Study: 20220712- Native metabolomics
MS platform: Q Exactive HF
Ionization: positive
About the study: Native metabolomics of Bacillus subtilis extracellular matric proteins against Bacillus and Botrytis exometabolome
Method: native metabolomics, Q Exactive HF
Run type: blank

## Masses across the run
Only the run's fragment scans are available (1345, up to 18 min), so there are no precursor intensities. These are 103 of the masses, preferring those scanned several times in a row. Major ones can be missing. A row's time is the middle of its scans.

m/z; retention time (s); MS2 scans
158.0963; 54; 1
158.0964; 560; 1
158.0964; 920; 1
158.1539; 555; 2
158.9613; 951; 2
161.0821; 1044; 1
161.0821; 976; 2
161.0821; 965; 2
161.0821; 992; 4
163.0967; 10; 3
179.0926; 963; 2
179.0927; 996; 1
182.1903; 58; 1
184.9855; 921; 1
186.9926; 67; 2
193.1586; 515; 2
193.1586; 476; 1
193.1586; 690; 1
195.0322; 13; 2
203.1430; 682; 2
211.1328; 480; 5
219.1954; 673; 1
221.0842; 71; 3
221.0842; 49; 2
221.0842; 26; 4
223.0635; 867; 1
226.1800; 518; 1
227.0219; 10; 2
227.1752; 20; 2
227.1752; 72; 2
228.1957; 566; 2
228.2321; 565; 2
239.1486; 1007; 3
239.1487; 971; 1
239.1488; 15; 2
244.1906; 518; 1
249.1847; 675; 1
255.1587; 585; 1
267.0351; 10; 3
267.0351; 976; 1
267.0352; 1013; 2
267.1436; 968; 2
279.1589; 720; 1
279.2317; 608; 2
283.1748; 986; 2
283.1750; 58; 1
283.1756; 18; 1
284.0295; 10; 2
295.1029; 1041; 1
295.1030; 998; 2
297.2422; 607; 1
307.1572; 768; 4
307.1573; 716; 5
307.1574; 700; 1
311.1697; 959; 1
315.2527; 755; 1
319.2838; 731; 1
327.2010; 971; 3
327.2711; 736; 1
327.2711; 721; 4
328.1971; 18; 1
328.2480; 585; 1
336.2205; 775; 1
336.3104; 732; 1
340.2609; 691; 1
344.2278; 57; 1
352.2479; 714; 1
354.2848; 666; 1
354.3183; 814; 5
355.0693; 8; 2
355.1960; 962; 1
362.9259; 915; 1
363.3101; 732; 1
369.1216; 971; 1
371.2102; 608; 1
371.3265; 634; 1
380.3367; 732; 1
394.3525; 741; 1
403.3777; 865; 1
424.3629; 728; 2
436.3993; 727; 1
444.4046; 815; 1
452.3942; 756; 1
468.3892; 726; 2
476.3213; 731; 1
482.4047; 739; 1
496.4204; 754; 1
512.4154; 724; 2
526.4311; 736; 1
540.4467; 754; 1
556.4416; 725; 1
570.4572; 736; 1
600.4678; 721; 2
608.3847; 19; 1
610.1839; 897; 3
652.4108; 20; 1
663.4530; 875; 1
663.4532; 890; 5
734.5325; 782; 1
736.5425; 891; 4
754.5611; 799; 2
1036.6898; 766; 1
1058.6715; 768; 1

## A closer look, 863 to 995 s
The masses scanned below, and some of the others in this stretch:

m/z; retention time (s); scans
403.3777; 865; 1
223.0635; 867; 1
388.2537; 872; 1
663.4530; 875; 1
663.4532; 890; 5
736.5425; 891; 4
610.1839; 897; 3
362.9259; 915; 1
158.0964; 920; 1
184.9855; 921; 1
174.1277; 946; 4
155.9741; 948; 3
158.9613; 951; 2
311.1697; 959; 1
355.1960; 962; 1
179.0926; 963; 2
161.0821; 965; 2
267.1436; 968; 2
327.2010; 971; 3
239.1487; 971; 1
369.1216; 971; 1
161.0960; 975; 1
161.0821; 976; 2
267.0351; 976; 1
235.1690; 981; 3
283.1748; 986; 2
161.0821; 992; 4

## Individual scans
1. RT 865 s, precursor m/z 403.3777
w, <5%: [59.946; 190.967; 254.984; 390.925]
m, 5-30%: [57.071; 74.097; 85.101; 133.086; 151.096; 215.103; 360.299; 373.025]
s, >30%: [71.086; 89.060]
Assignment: Likely 2-[2-(2-octadecoxyethoxy)ethoxy]ethanol, CCCCCCCCCCCCCCCCCCOCCOCCOCCO or a close isomer (C24H50O4, [M+H]+).
Peak formulas, by exact mass: m/z 57.071 C4H9+; m/z 71.086 C5H11+; m/z 85.101 C6H13+; m/z 151.096 C6H15O4+

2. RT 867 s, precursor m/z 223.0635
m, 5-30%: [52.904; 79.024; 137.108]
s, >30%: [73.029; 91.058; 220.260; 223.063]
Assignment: By mass alone: 73.029 C3H5O2+.

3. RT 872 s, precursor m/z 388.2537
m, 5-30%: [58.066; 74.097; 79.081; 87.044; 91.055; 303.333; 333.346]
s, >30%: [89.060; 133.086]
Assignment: Likely Octaethylene glycol, OCCOCCOCCOCCOCCOCCOCCOCCO or a close isomer (C16H34O9, [M+NH4]+). Likely class: Organooxygen compounds.
Peak formulas, by exact mass: m/z 87.044 C4H7O2+; m/z 89.060 C4H9O2+; m/z 91.055 C7H7+; m/z 133.086 C6H13O3+
Chance of each structure for C16H34O9 [M+NH4]+: 44% Octaethylene glycol, OCCOCCOCCOCCOCCOCCOCCOCCO; 56% not listed

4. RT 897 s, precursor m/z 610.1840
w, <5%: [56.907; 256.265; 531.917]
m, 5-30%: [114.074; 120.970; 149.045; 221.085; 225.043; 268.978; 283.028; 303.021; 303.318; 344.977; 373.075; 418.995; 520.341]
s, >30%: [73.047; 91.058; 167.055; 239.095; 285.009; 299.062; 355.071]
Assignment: Likely siloxane background ion.

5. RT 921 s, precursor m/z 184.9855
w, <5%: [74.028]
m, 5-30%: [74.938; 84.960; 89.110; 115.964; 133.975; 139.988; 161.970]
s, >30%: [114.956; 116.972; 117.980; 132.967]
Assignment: Likely inorganic or metal-containing ion.

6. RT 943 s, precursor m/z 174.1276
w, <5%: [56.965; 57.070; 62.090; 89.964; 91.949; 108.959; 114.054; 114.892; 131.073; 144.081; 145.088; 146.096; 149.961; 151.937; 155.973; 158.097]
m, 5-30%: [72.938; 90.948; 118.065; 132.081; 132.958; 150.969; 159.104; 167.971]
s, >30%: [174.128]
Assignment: Tentatively 2,2,4-Trimethyl-1,2-dihydroquinoline, CC1=CC(C)(C)Nc2ccccc21 (C12H15N, [M+H]+).

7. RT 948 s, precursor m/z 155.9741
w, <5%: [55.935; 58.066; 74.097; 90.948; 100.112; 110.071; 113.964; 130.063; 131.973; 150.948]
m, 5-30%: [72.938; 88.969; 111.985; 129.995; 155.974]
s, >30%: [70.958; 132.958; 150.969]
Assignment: Likely inorganic or metal-containing ion.

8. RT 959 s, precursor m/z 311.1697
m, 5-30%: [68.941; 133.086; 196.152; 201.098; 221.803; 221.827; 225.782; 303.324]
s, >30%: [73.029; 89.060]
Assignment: Tentatively O=COCCOCCOCCOCCOCCOCCO (C13H26O8, [M+H]+). Likely class: Carboxylic acids and derivatives.
Peak formulas, by exact mass: m/z 73.029 C3H5O2+; m/z 89.060 C4H9O2+; m/z 133.086 C6H13O3+
Chance of each structure for C13H26O8 [M+H]+: 69% O=COCCOCCOCCOCCOCCOCCO; 3% O=C(O)CCOCCOCCOCCOCCOCCO; 28% not listed

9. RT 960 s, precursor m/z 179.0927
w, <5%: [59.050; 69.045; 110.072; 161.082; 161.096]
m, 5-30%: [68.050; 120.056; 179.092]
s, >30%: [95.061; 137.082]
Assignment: Composition C8H11N4O+; not identified further.
Peak formulas, by exact mass: m/z 68.050 C4H6N+; m/z 95.061 C5H7N2+ (C3H4N2O lost); m/z 120.056 C6H6N3+ (C2H5NO lost); m/z 137.082 C6H9N4+ (C2H2O lost); m/z 179.092 C8H11N4O+ precursor

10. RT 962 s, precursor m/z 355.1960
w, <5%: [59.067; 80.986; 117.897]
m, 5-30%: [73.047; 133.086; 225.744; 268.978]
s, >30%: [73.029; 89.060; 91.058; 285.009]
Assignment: Tentative composition C15H31O9+. This spectrum alone may not be enough to confirm it.
Peak formulas, by exact mass: m/z 73.029 C3H5O2+; m/z 89.060 C4H9O2+; m/z 133.086 C6H13O3+
Chance of each structure for C15H30O9 [M+H]+: 8% O=COCCOCCOCCOCCOCCOCCOCCO (in silico); 4% O=C(O)CCOCCOCCOCCOCCOCCOCCO; 88% not listed

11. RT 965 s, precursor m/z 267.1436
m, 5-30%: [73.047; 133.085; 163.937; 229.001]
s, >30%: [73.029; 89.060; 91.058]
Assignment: Ion C11H23O7+, likely [M+H]+ of C11H22O7; structure open. Likely class: Carboxylic acids and derivatives.
Peak formulas, by exact mass: m/z 73.029 C3H5O2+; m/z 89.060 C4H9O2+; m/z 133.085 C6H13O3+
Chance of each structure for C11H22O7 [M+H]+: 23% O=COCCOCCOCCOCCOCCO (in silico); 77% not listed

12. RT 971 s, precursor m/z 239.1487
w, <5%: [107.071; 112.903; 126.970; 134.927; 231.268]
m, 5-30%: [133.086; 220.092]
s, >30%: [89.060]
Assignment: Likely pentaethylene glycol, OCCOCCOCCOCCOCCO (C10H22O6, [M+H]+). Likely class: Organooxygen compounds.
Peak formulas, by exact mass: m/z 89.060 C4H9O2+; m/z 133.086 C6H13O3+
Chance of each structure for C10H22O6 [M+H]+: 87% pentaethylene glycol, OCCOCCOCCOCCOCCO; 13% not listed

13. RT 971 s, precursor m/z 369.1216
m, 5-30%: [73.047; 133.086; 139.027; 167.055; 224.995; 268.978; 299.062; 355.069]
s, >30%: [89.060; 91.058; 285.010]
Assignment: Likely siloxane background ion.

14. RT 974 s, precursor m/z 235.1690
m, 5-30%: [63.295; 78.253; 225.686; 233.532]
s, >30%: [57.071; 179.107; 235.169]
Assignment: Tentatively 3,5-Ditert-butyl-4-hydroxybenzaldehyde, CC(C)(C)c1cc(C=O)cc(C(C)(C)C)c1O or a related isomer (C15H22O2, [M+H]+).
Peak formulas, by exact mass: m/z 57.071 C4H9+; m/z 179.107 C11H15O2+ (C4H8 lost); m/z 235.169 C15H23O2+ precursor
Chance of each structure for C15H22O2 [M+H]+: 44% 3,5-Ditert-butyl-4-hydroxybenzaldehyde, CC(C)(C)c1cc(C=O)cc(C(C)(C)C)c1O; 6% 3,5-Di-tert-butylsalicylaldehyde, CC(C)(C)c1cc(C=O)c(O)c(C(C)(C)C)c1; 50% not listed

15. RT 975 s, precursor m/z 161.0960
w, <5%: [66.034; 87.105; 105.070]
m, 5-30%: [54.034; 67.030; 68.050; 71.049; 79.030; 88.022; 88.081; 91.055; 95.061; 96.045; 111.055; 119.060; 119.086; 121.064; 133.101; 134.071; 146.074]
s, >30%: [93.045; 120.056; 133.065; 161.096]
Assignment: Tentative composition C11H13O+.

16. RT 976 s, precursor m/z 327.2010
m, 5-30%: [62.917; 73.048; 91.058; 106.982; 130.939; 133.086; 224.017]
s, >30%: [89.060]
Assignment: Tentatively heptaethylene glycol, OCCOCCOCCOCCOCCOCCOCCO (C14H30O8, [M+H]+).
Peak formulas, by exact mass: m/z 89.060 C4H9O2+; m/z 133.086 C6H13O3+
Chance of each structure for C14H30O8 [M+H]+: 62% heptaethylene glycol, OCCOCCOCCOCCOCCOCCOCCO; 38% not listed

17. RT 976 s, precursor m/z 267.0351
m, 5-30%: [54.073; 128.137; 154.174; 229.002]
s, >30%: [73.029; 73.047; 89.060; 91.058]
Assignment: By mass alone: 73.029 C3H5O2+. Formula candidates: C9H15O5S2+ 0.24.

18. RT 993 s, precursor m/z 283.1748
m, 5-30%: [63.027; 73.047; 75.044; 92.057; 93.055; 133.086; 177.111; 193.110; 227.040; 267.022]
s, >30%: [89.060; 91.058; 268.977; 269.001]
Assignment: Tentatively Hexaethylene glycol, OCCOCCOCCOCCOCCOCCO (C12H26O7, [M+H]+). Some main peaks are unassigned, so the spectrum may be mixed.

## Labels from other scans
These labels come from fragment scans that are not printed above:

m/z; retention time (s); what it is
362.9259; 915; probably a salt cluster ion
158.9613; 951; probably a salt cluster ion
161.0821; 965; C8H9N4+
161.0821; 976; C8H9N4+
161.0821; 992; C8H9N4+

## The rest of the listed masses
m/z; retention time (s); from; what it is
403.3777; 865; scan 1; likely 2-[2-(2-octadecoxyethoxy)ethoxy]ethanol or an isomer, C24H50O4 [M+H]+, usually a lab contaminant
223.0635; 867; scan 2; not assigned
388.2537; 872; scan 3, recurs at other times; likely Octaethylene glycol or an isomer, C16H34O9 [M+NH4]+, usually a lab contaminant (perhaps background, or a peak's tail)
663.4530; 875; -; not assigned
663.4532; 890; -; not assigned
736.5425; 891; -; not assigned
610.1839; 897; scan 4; probably a siloxane background ion
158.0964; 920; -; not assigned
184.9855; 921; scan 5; probably an inorganic or metal-containing ion
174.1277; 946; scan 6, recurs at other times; tentatively 2,2,4-Trimethyl-1,2-dihydroquinoline, C12H15N [M+H]+, usually a lab contaminant (perhaps background, or a peak's tail)
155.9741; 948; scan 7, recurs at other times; probably an inorganic or metal-containing ion (perhaps background, or a peak's tail)
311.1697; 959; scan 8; tentatively O=COCCOCCOCCOCCOCCOCCO, C13H26O8 [M+H]+, usually a lab contaminant
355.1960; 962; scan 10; tentatively C15H31O9+
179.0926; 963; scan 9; C8H11N4O+
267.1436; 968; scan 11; probably C11H22O7 [M+H]+
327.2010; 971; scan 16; tentatively heptaethylene glycol, C14H30O8 [M+H]+, usually a lab contaminant
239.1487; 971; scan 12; likely pentaethylene glycol, C10H22O6 [M+H]+, usually a lab contaminant
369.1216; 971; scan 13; probably a siloxane background ion
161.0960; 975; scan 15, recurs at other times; tentatively C11H13O+ (perhaps background, or a peak's tail)
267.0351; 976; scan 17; not assigned
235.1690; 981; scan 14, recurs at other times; tentatively 3,5-Ditert-butyl-4-hydroxybenzaldehyde or an isomer, C15H22O2 [M+H]+, usually a lab contaminant (perhaps background, or a peak's tail)
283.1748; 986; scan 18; tentatively Hexaethylene glycol, C12H26O7 [M+H]+ (the spectrum may be mixed), usually a lab contaminant